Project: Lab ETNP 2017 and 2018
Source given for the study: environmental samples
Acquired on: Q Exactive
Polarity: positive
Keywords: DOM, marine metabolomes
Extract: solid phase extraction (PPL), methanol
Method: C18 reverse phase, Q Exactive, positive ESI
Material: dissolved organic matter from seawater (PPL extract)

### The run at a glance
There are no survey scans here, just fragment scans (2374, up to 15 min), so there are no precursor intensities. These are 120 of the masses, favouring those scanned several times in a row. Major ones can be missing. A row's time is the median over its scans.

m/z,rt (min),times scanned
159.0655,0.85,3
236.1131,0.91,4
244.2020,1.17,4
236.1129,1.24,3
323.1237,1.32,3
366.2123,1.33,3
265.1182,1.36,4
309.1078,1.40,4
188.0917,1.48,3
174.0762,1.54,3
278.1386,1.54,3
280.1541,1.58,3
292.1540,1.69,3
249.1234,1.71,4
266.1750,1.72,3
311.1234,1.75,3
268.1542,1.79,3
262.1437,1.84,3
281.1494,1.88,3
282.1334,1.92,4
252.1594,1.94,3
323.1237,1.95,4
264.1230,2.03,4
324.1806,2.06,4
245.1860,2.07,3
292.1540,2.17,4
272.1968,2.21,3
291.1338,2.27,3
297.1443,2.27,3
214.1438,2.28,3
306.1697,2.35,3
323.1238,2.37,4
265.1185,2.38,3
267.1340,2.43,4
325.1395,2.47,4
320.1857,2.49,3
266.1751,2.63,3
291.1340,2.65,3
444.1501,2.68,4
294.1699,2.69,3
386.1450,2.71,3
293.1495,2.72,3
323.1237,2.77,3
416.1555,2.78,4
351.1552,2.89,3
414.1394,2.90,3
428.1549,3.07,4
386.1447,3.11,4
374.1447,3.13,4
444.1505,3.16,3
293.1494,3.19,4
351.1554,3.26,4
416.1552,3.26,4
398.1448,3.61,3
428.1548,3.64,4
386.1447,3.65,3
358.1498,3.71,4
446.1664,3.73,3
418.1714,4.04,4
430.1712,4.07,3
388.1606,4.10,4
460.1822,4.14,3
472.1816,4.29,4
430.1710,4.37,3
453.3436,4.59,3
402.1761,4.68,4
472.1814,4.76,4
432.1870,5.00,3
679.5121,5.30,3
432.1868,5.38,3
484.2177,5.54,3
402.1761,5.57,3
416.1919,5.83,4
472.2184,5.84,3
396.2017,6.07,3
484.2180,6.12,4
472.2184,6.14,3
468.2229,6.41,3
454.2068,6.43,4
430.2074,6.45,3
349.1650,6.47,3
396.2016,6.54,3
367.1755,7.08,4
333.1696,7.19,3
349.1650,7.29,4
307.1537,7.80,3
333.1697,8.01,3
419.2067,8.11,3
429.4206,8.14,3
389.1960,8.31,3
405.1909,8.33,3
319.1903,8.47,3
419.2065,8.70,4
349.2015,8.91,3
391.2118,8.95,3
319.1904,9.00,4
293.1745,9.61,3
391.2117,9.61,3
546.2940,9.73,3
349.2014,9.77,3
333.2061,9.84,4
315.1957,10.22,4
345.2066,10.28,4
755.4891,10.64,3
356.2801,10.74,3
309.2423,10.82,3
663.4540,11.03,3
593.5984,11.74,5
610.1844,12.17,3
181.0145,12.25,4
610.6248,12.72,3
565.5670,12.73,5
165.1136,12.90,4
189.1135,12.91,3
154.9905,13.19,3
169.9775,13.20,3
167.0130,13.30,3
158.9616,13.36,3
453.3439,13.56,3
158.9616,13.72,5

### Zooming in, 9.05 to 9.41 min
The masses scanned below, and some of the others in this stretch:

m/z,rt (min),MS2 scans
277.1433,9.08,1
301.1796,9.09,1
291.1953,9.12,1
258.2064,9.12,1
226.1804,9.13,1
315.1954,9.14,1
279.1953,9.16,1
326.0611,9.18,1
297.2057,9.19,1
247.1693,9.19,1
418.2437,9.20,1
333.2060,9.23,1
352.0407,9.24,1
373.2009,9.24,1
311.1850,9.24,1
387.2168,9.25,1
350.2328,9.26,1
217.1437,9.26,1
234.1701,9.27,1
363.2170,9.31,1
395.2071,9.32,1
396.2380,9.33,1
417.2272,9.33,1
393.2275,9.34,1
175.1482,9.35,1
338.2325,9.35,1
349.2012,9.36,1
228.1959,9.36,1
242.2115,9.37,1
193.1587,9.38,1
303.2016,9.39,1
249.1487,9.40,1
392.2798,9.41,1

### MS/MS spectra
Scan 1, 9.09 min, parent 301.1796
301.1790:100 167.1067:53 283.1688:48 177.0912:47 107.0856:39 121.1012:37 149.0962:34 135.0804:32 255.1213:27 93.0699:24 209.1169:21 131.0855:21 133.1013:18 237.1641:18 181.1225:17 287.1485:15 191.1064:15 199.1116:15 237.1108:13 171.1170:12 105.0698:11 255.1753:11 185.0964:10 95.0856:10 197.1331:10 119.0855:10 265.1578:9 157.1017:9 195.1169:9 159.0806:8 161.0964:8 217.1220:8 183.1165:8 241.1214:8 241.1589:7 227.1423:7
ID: Composition C19H25O3+; not identified further. Possibly formed in the source. (p = 1.00).
Fragment ions: 93.0699 C7H9+; 95.0856 C7H11+; 105.0698 C8H9+; 107.0856 C8H11+; 119.0855 C9H11+; 121.1012 C9H13+; 131.0855 C10H11+; 133.1013 C10H13+; 135.0804 C9H11O+; 149.0962 C10H13O+; 157.1017 C12H13+; 159.0806 C11H11O+; 161.0964 C11H13O+; 167.1067 C10H15O2+; 171.1170 C13H15+; 177.0912 C11H13O2+; 181.1225 C11H17O2+; 183.1165 C14H15+; 185.0964 C13H13O+; 191.1064 C12H15O2+; 195.1169 C15H15+; 197.1331 C15H17+; 199.1116 C14H15O+; 209.1169 C12H17O3+ loss of C7H8; 217.1220 C14H17O2+ loss of C5H8O; 227.1423 C16H19O+ loss of C3H6O2; 237.1641 C18H21+ loss of CH2O2 + H2O; 241.1214 C16H17O2+ loss of C3H8O; 241.1589 C17H21O+ loss of C2H4O2; 255.1753 C18H23O+ loss of CH2O2; 265.1578 C19H21O+ loss of 2 H2O; 283.1688 C19H23O2+ loss of H2O; 301.1790 C19H25O3+ (precursor)

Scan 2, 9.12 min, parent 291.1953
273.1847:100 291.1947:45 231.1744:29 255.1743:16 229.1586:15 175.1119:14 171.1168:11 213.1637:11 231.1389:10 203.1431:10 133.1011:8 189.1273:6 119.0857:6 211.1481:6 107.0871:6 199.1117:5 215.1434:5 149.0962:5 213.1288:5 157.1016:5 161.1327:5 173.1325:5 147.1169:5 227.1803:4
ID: Likely formula C18H26O3 ([M+H]+, ion C18H27O3+). (p = 0.97).
Fragment ions: 119.0857 C9H11+; 133.1011 C10H13+; 147.1169 C11H15+; 149.0962 C10H13O+; 157.1016 C12H13+; 161.1327 C12H17+; 171.1168 C13H15+; 173.1325 C13H17+; 175.1119 C12H15O+; 189.1273 C13H17O+; 203.1431 C14H19O+ loss of C4H8O2; 211.1481 C16H19+; 213.1637 C16H21+ loss of C2H6O3; 215.1434 C15H19O+ loss of C3H8O2; 227.1803 C17H23+ loss of CH2O2 + H2O; 229.1586 C16H21O+ loss of C2H6O2; 231.1389 C15H19O2+ loss of C3H8O; 231.1744 C16H23O+ loss of C2H4O2; 255.1743 C18H23O+ loss of 2 H2O; 273.1847 C18H25O2+ loss of H2O; 291.1947 C18H27O3+ (precursor)

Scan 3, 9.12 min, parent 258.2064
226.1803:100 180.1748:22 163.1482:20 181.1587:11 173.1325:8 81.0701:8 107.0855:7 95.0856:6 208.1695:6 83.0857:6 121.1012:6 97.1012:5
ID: Likely formula C14H27NO3 ([M+H]+, ion C14H28NO3+). (p = 0.99). Class: Fatty Acyls.
Chance of each structure for C14H27NO3 [M+H]+: COC(=O)CCCCCCCCCCCC(N)=O (in silico) (0.09); 14-amino-14-oxotetradecanoic acid, NC(=O)CCCCCCCCCCCCC(=O)O (in silico) (0.03); other (0.88)
Fragment ions: 81.0701 C6H9+; 83.0857 C6H11+; 95.0856 C7H11+; 97.1012 C7H13+; 107.0855 C8H11+; 121.1012 C9H13+; 163.1482 C12H19+; 173.1325 C13H17+; 180.1748 C12H22N+ loss of C2H6O3; 181.1587 C12H21O+ loss of C2H7NO2; 208.1695 C13H22NO+; 226.1803 C13H24NO2+ loss of CH4O

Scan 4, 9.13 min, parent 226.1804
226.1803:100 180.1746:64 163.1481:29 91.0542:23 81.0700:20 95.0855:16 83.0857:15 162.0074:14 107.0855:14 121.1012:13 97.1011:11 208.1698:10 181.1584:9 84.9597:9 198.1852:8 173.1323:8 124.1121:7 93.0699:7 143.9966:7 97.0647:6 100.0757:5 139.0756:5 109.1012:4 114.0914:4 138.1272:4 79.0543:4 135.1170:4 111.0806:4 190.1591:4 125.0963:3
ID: Level 3: related to the [M+H-H2O]+ ion of Brassylic acid, O=C(O)CCCCCCCCCCCC(=O)O, with +HN -O (-0.9840 Da). Ion formula C13H24NO2+. The formula is firmer than the structure.
Fragment ions: 79.0543 C6H7+; 81.0700 C6H9+; 83.0857 C6H11+; 91.0542 C7H7+; 93.0699 C7H9+; 95.0855 C7H11+; 97.0647 C6H9O+; 97.1011 C7H13+; 100.0757 C5H10NO+; 107.0855 C8H11+; 109.1012 C8H13+; 111.0806 C7H11O+; 114.0914 C6H12NO+; 121.1012 C9H13+; 124.1121 C8H14N+; 125.0963 C8H13O+; 135.1170 C10H15+ loss of C3H9NO2; 138.1272 C9H16N+ loss of C4H8O2; 163.1481 C12H19+ loss of CH5NO2; 173.1323 C13H17+ loss of 2 H2O + NH3; 180.1746 C12H22N+ loss of CH2O2; 181.1584 C12H21O+ loss of CH3NO; 190.1591 C13H20N+ loss of 2 H2O; 208.1698 C13H22NO+ loss of H2O; 226.1803 C13H24NO2+ (precursor)

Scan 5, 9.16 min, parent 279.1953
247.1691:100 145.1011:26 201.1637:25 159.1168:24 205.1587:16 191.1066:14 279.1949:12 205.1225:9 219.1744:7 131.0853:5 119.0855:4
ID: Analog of Methyl jasmonate (CCC=CCC1C(=O)CCC1CC(=O)OC); mass difference +54.0470, +C4H6. So [M+H]+ of C17H26O3. The link is tentative.
Fragment ions: 119.0855 C9H11+; 131.0853 C10H11+; 145.1011 C11H13+; 159.1168 C12H15+; 191.1066 C12H15O2+ loss of C5H12O; 201.1637 C15H21+ loss of C2H6O3; 205.1225 C13H17O2+ loss of C4H10O; 205.1587 C14H21O+ loss of C3H6O2; 219.1744 C15H23O+ loss of C2H4O2; 247.1691 C16H23O2+ loss of CH4O; 279.1949 C17H27O3+ (precursor)

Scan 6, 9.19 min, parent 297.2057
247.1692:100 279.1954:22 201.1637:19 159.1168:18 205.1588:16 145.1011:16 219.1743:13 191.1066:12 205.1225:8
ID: Composition C17H29O4+; not identified further. (p = 1.00).
Fragment ions: 145.1011 C11H13+; 159.1168 C12H15+; 201.1637 C15H21+; 205.1588 C14H21O+ loss of C3H8O3; 219.1743 C15H23O+ loss of C2H6O3; 247.1692 C16H23O2+; 279.1954 C17H27O3+ loss of H2O

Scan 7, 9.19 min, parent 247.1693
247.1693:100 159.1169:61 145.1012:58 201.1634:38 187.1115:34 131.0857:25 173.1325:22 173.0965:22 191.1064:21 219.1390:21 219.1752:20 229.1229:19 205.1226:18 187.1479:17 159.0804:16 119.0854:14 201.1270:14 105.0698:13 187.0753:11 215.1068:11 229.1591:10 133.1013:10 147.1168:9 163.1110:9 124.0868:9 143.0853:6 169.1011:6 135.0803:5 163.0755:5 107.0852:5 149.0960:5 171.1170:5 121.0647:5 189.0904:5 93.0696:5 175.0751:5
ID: Composition C16H23O2+; not identified further. (p = 1.00).
Fragment ions: 93.0696 C7H9+; 105.0698 C8H9+; 107.0852 C8H11+; 119.0854 C9H11+; 121.0647 C8H9O+; 131.0857 C10H11+; 133.1013 C10H13+; 135.0803 C9H11O+; 143.0853 C11H11+; 145.1012 C11H13+; 147.1168 C11H15+; 149.0960 C10H13O+ loss of C6H10O; 159.0804 C11H11O+ loss of C5H12O; 159.1169 C12H15+ loss of C4H8O2; 163.0755 C10H11O2+ loss of C6H12; 163.1110 C11H15O+ loss of C5H8O; 169.1011 C13H13+; 171.1170 C13H15+ loss of C3H8O2; 173.0965 C12H13O+ loss of C4H10O; 173.1325 C13H17+ loss of C3H6O2; 175.0751 C11H11O2+ loss of C5H12; 187.1115 C13H15O+ loss of C3H8O; 187.1479 C14H19+ loss of C2H4O2; 189.0904 C12H13O2+ loss of C4H10; 191.1064 C12H15O2+ loss of C4H8; 201.1270 C14H17O+ loss of C2H6O; 201.1634 C15H21+ loss of CH2O2; 205.1226 C13H17O2+ loss of C3H6; 219.1390 C14H19O2+ loss of C2H4; 219.1752 C15H23O+ loss of CO; 229.1591 C16H21O+ loss of H2O; 247.1693 C16H23O2+ (precursor)

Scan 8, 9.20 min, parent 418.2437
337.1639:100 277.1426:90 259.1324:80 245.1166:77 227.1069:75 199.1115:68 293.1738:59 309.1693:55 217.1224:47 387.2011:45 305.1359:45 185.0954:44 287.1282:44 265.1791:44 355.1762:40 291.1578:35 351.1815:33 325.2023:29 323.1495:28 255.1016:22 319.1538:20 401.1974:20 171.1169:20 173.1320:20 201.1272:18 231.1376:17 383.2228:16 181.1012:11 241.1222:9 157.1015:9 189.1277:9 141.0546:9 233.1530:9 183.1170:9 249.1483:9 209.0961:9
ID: Likely formula C20H32O8 ([M+NH4]+, ion C20H36NO8+). (p = 0.97).
Fragment ions: 141.0546 C7H9O3+; 157.1015 C12H13+; 171.1169 C13H15+; 173.1320 C13H17+; 181.1012 C14H13+; 183.1170 C14H15+; 185.0954 C13H13O+; 189.1277 C13H17O+; 199.1115 C14H15O+; 201.1272 C14H17O+; 209.0961 C15H13O+; 217.1224 C14H17O2+; 227.1069 C15H15O2+; 265.1791 C16H25O3+; 287.1282 C17H19O4+; 293.1738 C17H25O4+; 309.1693 C17H25O5+; 319.1538 C18H23O5+; 323.1495 C17H23O6+; 325.2023 C18H29O5+ loss of C2H7NO3; 337.1639 C18H25O6+; 351.1815 C19H27O6+; 355.1762 C18H27O7+; 387.2011 C19H31O8+ loss of CH5N

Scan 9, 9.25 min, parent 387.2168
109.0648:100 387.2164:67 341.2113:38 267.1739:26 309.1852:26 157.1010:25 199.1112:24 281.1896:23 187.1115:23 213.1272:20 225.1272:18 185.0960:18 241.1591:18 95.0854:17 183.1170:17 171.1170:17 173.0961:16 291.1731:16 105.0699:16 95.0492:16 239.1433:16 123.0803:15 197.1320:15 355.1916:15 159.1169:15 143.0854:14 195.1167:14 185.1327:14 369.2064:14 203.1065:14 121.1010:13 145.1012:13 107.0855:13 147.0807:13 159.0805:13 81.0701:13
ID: Composition C23H31O5+; not identified further. (p = 1.00).
Fragment ions: 81.0701 C6H9+; 95.0492 C6H7O+; 95.0854 C7H11+; 105.0699 C8H9+; 107.0855 C8H11+; 109.0648 C7H9O+; 121.1010 C9H13+; 123.0803 C8H11O+; 143.0854 C11H11+; 145.1012 C11H13+; 147.0807 C10H11O+; 157.1010 C12H13+; 159.0805 C11H11O+; 159.1169 C12H15+; 171.1170 C13H15+; 173.0961 C12H13O+; 183.1170 C14H15+; 185.0960 C13H13O+; 185.1327 C14H17+; 187.1115 C13H15O+; 195.1167 C15H15+; 197.1320 C15H17+; 199.1112 C14H15O+; 203.1065 C13H15O2+; 213.1272 C15H17O+; 225.1272 C16H17O+; 239.1433 C17H19O+; 241.1591 C17H21O+; 267.1739 C19H23O+; 281.1896 C20H25O+; 309.1852 C21H25O2+ loss of C2H6O3; 341.2113 C22H29O3+ loss of CH2O2; 355.1916 C22H27O4+ loss of CH4O; 369.2064 C23H29O4+ loss of H2O; 387.2164 C23H31O5+ (precursor)

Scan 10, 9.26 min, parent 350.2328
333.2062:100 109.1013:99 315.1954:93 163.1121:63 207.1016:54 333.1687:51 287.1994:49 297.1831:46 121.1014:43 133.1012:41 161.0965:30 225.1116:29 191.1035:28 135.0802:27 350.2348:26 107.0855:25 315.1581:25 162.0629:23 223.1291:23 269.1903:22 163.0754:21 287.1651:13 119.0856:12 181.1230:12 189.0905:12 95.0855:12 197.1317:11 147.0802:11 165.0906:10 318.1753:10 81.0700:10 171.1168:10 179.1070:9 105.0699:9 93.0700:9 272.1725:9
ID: Likely formula C20H28O4 ([M+NH4]+, ion C20H32NO4+). (p = 0.97).
Fragment ions: 81.0700 C6H9+; 93.0700 C7H9+; 95.0855 C7H11+; 105.0699 C8H9+; 107.0855 C8H11+; 109.1013 C8H13+; 119.0856 C9H11+; 121.1014 C9H13+; 133.1012 C10H13+; 135.0802 C9H11O+; 147.0802 C10H11O+; 161.0965 C11H13O+; 163.0754 C10H11O2+; 163.1121 C11H15O+; 165.0906 C10H13O2+; 171.1168 C13H15+; 179.1070 C11H15O2+; 181.1230 C11H17O2+; 189.0905 C12H13O2+; 207.1016 C12H15O3+; 225.1116 C12H17O4+; 269.1903 C19H25O+; 287.1651 C18H23O3+; 315.1954 C20H27O3+ loss of H2O + NH3; 333.2062 C20H29O4+ loss of NH3; 350.2348 C20H32NO4+ (precursor)

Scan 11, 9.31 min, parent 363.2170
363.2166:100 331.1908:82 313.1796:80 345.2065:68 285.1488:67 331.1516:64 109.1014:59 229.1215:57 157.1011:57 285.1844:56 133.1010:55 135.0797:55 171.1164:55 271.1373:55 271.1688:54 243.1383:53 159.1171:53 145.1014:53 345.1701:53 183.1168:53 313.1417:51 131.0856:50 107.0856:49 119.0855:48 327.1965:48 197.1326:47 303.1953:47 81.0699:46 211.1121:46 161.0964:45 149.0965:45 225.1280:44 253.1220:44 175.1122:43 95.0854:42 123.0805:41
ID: Composition C21H31O5+; not identified further. (p = 0.99).
Chance of each structure for C21H30O5 [M+H]+: 17,21-dihydroxy-5beta-pregnane-3,11,20-trione, CC12CCC(=O)CC1CCC1C2C(=O)CC2(C)C1CCC2(O)C(=O)CO (0.06); Guanacastepene I, COC1C(=O)C2=C3OC(O)C4=C3C(C)(CCC4O)CCC2(C)C1C(C)C (0.04); other (0.90)
Fragment ions: 81.0699 C6H9+; 95.0854 C7H11+; 107.0856 C8H11+; 109.1014 C8H13+; 119.0855 C9H11+; 123.0805 C8H11O+; 131.0856 C10H11+; 133.1010 C10H13+; 135.0797 C9H11O+; 145.1014 C11H13+; 149.0965 C10H13O+; 157.1011 C12H13+; 159.1171 C12H15+; 161.0964 C11H13O+; 171.1164 C13H15+; 175.1122 C12H15O+; 183.1168 C14H15+; 197.1326 C15H17+; 229.1215 C15H17O2+; 243.1383 C16H19O2+; 271.1688 C18H23O2+ loss of C3H8O3; 285.1488 C18H21O3+; 285.1844 C19H25O2+ loss of C2H6O3; 303.1953 C19H27O3+ loss of C2H4O2; 313.1796 C20H25O3+; 327.1965 C21H27O3+ loss of 2 H2O; 331.1908 C20H27O4+ loss of CH4O; 345.2065 C21H29O4+ loss of H2O; 363.2166 C21H31O5+ (precursor)

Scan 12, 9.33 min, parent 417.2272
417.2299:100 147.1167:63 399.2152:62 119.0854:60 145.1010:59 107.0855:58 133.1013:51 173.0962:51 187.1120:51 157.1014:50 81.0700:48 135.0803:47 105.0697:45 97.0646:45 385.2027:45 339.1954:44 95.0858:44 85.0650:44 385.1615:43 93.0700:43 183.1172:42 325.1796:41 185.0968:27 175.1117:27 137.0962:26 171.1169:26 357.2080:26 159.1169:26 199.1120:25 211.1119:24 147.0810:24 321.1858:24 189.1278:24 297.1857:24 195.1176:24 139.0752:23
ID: Composition C24H33O6+; not identified further. (p = 1.00).
Fragment ions: 81.0700 C6H9+; 85.0650 C5H9O+; 93.0700 C7H9+; 95.0858 C7H11+; 97.0646 C6H9O+; 105.0697 C8H9+; 107.0855 C8H11+; 119.0854 C9H11+; 133.1013 C10H13+; 135.0803 C9H11O+; 137.0962 C9H13O+; 139.0752 C8H11O2+; 145.1010 C11H13+; 147.0810 C10H11O+; 147.1167 C11H15+; 157.1014 C12H13+; 159.1169 C12H15+; 171.1169 C13H15+; 173.0962 C12H13O+; 175.1117 C12H15O+; 183.1172 C14H15+; 185.0968 C13H13O+; 187.1120 C13H15O+; 189.1278 C13H17O+; 195.1176 C15H15+; 199.1120 C14H15O+; 211.1119 C15H15O+; 297.1857 C20H25O2+; 321.1858 C22H25O2+; 325.1796 C21H25O3+ loss of C3H8O3; 339.1954 C22H27O3+ loss of C2H6O3; 385.2027 C23H29O5+ loss of CH4O; 399.2152 C24H31O5+ loss of H2O; 417.2299 C24H33O6+ (precursor)

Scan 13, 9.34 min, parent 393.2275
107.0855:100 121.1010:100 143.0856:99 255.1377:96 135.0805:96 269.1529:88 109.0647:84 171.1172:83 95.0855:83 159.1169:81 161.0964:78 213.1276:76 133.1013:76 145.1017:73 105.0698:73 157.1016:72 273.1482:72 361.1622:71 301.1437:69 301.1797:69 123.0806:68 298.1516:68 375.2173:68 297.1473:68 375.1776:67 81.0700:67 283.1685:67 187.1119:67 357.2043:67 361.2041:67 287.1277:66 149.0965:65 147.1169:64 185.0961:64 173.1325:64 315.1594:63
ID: Likely formula C22H32O6 ([M+H]+, ion C22H33O6+). (p = 0.77).
Fragment ions: 81.0700 C6H9+; 95.0855 C7H11+; 105.0698 C8H9+; 107.0855 C8H11+; 109.0647 C7H9O+; 121.1010 C9H13+; 123.0806 C8H11O+; 133.1013 C10H13+; 135.0805 C9H11O+; 143.0856 C11H11+; 145.1017 C11H13+; 147.1169 C11H15+; 149.0965 C10H13O+; 157.1016 C12H13+; 159.1169 C12H15+; 161.0964 C11H13O+; 171.1172 C13H15+; 173.1325 C13H17+; 185.0961 C13H13O+; 187.1119 C13H15O+; 213.1276 C15H17O+; 273.1482 C17H21O3+; 283.1685 C19H23O2+; 301.1797 C19H25O3+ loss of C3H8O3; 315.1594 C19H23O4+; 375.2173 C22H31O5+ loss of H2O

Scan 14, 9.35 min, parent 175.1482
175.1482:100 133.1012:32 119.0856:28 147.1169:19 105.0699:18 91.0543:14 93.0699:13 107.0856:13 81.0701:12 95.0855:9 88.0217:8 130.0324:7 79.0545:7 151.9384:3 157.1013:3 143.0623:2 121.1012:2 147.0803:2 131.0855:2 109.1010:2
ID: Composition C13H19+; not identified further. Possibly formed in the source. (p = 1.00).
Fragment ions: 79.0545 C6H7+ loss of C7H12; 81.0701 C6H9+ loss of C7H10; 91.0543 C7H7+ loss of C6H12; 93.0699 C7H9+ loss of C6H10; 95.0855 C7H11+ loss of C6H8; 105.0699 C8H9+ loss of C5H10; 107.0856 C8H11+ loss of C5H8; 109.1010 C8H13+ loss of C5H6; 119.0856 C9H11+ loss of C4H8; 121.1012 C9H13+ loss of C4H6; 131.0855 C10H11+ loss of C3H8; 133.1012 C10H13+ loss of C3H6; 147.1169 C11H15+ loss of C2H4; 175.1482 C13H19+ (precursor)

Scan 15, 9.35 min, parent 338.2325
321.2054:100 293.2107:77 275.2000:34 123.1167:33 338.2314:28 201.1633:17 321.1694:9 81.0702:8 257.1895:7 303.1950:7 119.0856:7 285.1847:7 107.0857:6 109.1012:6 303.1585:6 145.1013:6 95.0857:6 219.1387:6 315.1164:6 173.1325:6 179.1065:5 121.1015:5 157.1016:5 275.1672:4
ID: Likely formula C19H28O4 ([M+NH4]+, ion C19H32NO4+). (p = 0.98).
Fragment ions: 81.0702 C6H9+; 95.0857 C7H11+; 107.0857 C8H11+; 109.1012 C8H13+; 119.0856 C9H11+; 121.1015 C9H13+; 123.1167 C9H15+; 145.1013 C11H13+; 157.1016 C12H13+; 173.1325 C13H17+; 179.1065 C11H15O2+; 201.1633 C15H21+; 219.1387 C14H19O2+; 257.1895 C18H25O+; 275.2000 C18H27O2+ loss of CH5NO2; 285.1847 C19H25O2+ loss of 2 H2O + NH3; 293.2107 C18H29O3+ loss of CH3NO; 303.1950 C19H27O3+ loss of H2O + NH3; 321.2054 C19H29O4+ loss of NH3; 338.2314 C19H32NO4+ (precursor)

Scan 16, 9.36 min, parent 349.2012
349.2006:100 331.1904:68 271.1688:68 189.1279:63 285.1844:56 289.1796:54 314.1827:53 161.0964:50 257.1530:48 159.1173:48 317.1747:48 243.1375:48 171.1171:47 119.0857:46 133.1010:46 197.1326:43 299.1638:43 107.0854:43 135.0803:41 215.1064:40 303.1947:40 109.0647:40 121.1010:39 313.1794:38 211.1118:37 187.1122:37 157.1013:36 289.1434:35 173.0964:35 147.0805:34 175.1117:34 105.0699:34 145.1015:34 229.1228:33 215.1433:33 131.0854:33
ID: Composition C20H29O5+; not identified further. (p = 1.00).
Fragment ions: 105.0699 C8H9+; 107.0854 C8H11+; 109.0647 C7H9O+; 119.0857 C9H11+; 121.1010 C9H13+; 131.0854 C10H11+; 133.1010 C10H13+; 135.0803 C9H11O+; 145.1015 C11H13+; 147.0805 C10H11O+; 157.1013 C12H13+; 159.1173 C12H15+; 161.0964 C11H13O+; 171.1171 C13H15+; 173.0964 C12H13O+; 175.1117 C12H15O+; 187.1122 C13H15O+; 189.1279 C13H17O+; 197.1326 C15H17+; 215.1064 C14H15O2+; 215.1433 C15H19O+; 229.1228 C15H17O2+; 243.1375 C16H19O2+; 257.1530 C17H21O2+ loss of C3H8O3; 271.1688 C18H23O2+ loss of C2H6O3; 285.1844 C19H25O2+ loss of CH2O2 + H2O; 289.1434 C17H21O4+ loss of C3H8O; 289.1796 C18H25O3+ loss of C2H4O2; 299.1638 C19H23O3+; 303.1947 C19H27O3+ loss of CH2O2; 313.1794 C20H25O3+ loss of 2 H2O; 317.1747 C19H25O4+ loss of CH4O; 331.1904 C20H27O4+ loss of H2O; 349.2006 C20H29O5+ (precursor)

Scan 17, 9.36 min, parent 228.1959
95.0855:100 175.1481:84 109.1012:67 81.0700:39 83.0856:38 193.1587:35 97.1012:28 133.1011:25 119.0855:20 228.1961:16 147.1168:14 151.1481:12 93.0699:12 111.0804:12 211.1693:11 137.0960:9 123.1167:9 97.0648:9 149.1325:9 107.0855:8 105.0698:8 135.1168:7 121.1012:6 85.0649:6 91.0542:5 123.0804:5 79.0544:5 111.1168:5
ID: Composition C13H26NO2+; not identified further. (p = 1.00). Class: Fatty Acyls.
Fragment ions: 79.0544 C6H7+; 81.0700 C6H9+; 83.0856 C6H11+; 85.0649 C5H9O+; 91.0542 C7H7+; 93.0699 C7H9+; 95.0855 C7H11+; 97.0648 C6H9O+; 97.1012 C7H13+; 105.0698 C8H9+; 107.0855 C8H11+; 109.1012 C8H13+; 111.0804 C7H11O+; 111.1168 C8H15+; 119.0855 C9H11+; 121.1012 C9H13+; 123.0804 C8H11O+; 123.1167 C9H15+; 133.1011 C10H13+; 135.1168 C10H15+; 147.1168 C11H15+; 149.1325 C11H17+; 151.1481 C11H19+ loss of C2H7NO2; 175.1481 C13H19+ loss of 2 H2O + NH3; 193.1587 C13H21O+ loss of H2O + NH3; 211.1693 C13H23O2+ loss of NH3; 228.1961 C13H26NO2+ (precursor)

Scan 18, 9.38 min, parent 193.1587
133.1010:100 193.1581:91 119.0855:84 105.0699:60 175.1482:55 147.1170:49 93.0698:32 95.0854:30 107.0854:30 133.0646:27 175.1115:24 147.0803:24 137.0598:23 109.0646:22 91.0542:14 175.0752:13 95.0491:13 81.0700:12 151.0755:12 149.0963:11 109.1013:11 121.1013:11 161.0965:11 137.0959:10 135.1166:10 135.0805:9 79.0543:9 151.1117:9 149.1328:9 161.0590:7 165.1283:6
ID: Composition C13H21O+; not identified further. Possibly formed in the source. (p = 1.00).
Fragment ions: 79.0543 C6H7+; 81.0700 C6H9+; 91.0542 C7H7+; 93.0698 C7H9+; 95.0491 C6H7O+ loss of C7H14; 95.0854 C7H11+ loss of C6H10O; 105.0699 C8H9+ loss of C5H12O; 107.0854 C8H11+ loss of C5H10O; 109.0646 C7H9O+ loss of C6H12; 109.1013 C8H13+ loss of C5H8O; 119.0855 C9H11+ loss of C4H10O; 121.1013 C9H13+ loss of C4H8O; 133.1010 C10H13+ loss of C3H8O; 135.0805 C9H11O+ loss of C4H10; 135.1166 C10H15+ loss of C3H6O; 137.0959 C9H13O+ loss of C4H8; 147.1170 C11H15+ loss of C2H6O; 149.0963 C10H13O+ loss of C3H8; 149.1328 C11H17+ loss of C2H4O; 151.1117 C10H15O+ loss of C3H6; 165.1283 C11H17O+ loss of C2H4; 175.1482 C13H19+ loss of H2O; 193.1581 C13H21O+ (precursor)

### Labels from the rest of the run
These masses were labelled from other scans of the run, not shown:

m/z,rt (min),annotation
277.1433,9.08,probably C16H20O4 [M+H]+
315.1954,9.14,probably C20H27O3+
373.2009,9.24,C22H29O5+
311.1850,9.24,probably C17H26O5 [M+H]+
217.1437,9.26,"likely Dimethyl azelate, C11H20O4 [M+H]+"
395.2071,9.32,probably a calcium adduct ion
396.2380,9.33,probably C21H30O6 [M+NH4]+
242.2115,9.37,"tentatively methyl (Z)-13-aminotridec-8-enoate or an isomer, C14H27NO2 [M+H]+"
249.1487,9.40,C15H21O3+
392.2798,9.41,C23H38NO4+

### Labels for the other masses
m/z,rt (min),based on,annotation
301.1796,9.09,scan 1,C19H25O3+
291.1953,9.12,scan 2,probably C18H26O3 [M+H]+
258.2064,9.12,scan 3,probably C14H27NO3 [M+H]+
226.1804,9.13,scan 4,C13H24NO2+
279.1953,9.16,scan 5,probably C17H26O3 [M+H]+
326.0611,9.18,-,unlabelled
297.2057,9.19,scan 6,C17H29O4+
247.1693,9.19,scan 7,C16H23O2+
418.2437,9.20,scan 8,probably C20H32O8 [M+NH4]+
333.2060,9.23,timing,probably [M+H]+ of the molecule that gives 350.2328 (C20H28O4)
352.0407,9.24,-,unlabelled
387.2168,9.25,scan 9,C23H31O5+
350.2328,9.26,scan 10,probably C20H28O4 [M+NH4]+
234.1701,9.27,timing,probably [M+NH4]+ of the molecule that gives 217.1437 (likely Dimethyl azelate)
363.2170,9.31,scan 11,C21H31O5+
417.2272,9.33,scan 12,C24H33O6+
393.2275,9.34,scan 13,probably C22H32O6 [M+H]+
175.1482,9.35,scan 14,C13H19+
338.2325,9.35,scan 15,probably C19H28O4 [M+NH4]+
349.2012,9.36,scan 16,C20H29O5+
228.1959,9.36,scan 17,C13H26NO2+
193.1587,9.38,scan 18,C13H21O+
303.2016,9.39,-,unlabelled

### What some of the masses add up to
- At 9.26 min, 2 masses probably come from one molecule, C20H28O4: 350.2328 [M+NH4]+ and 333.2060 [M+H]+.
- At 9.26 min, 2 masses probably come from one molecule, likely Dimethyl azelate (C11H20O4): 217.1437 [M+H]+ and 234.1701 [M+NH4]+.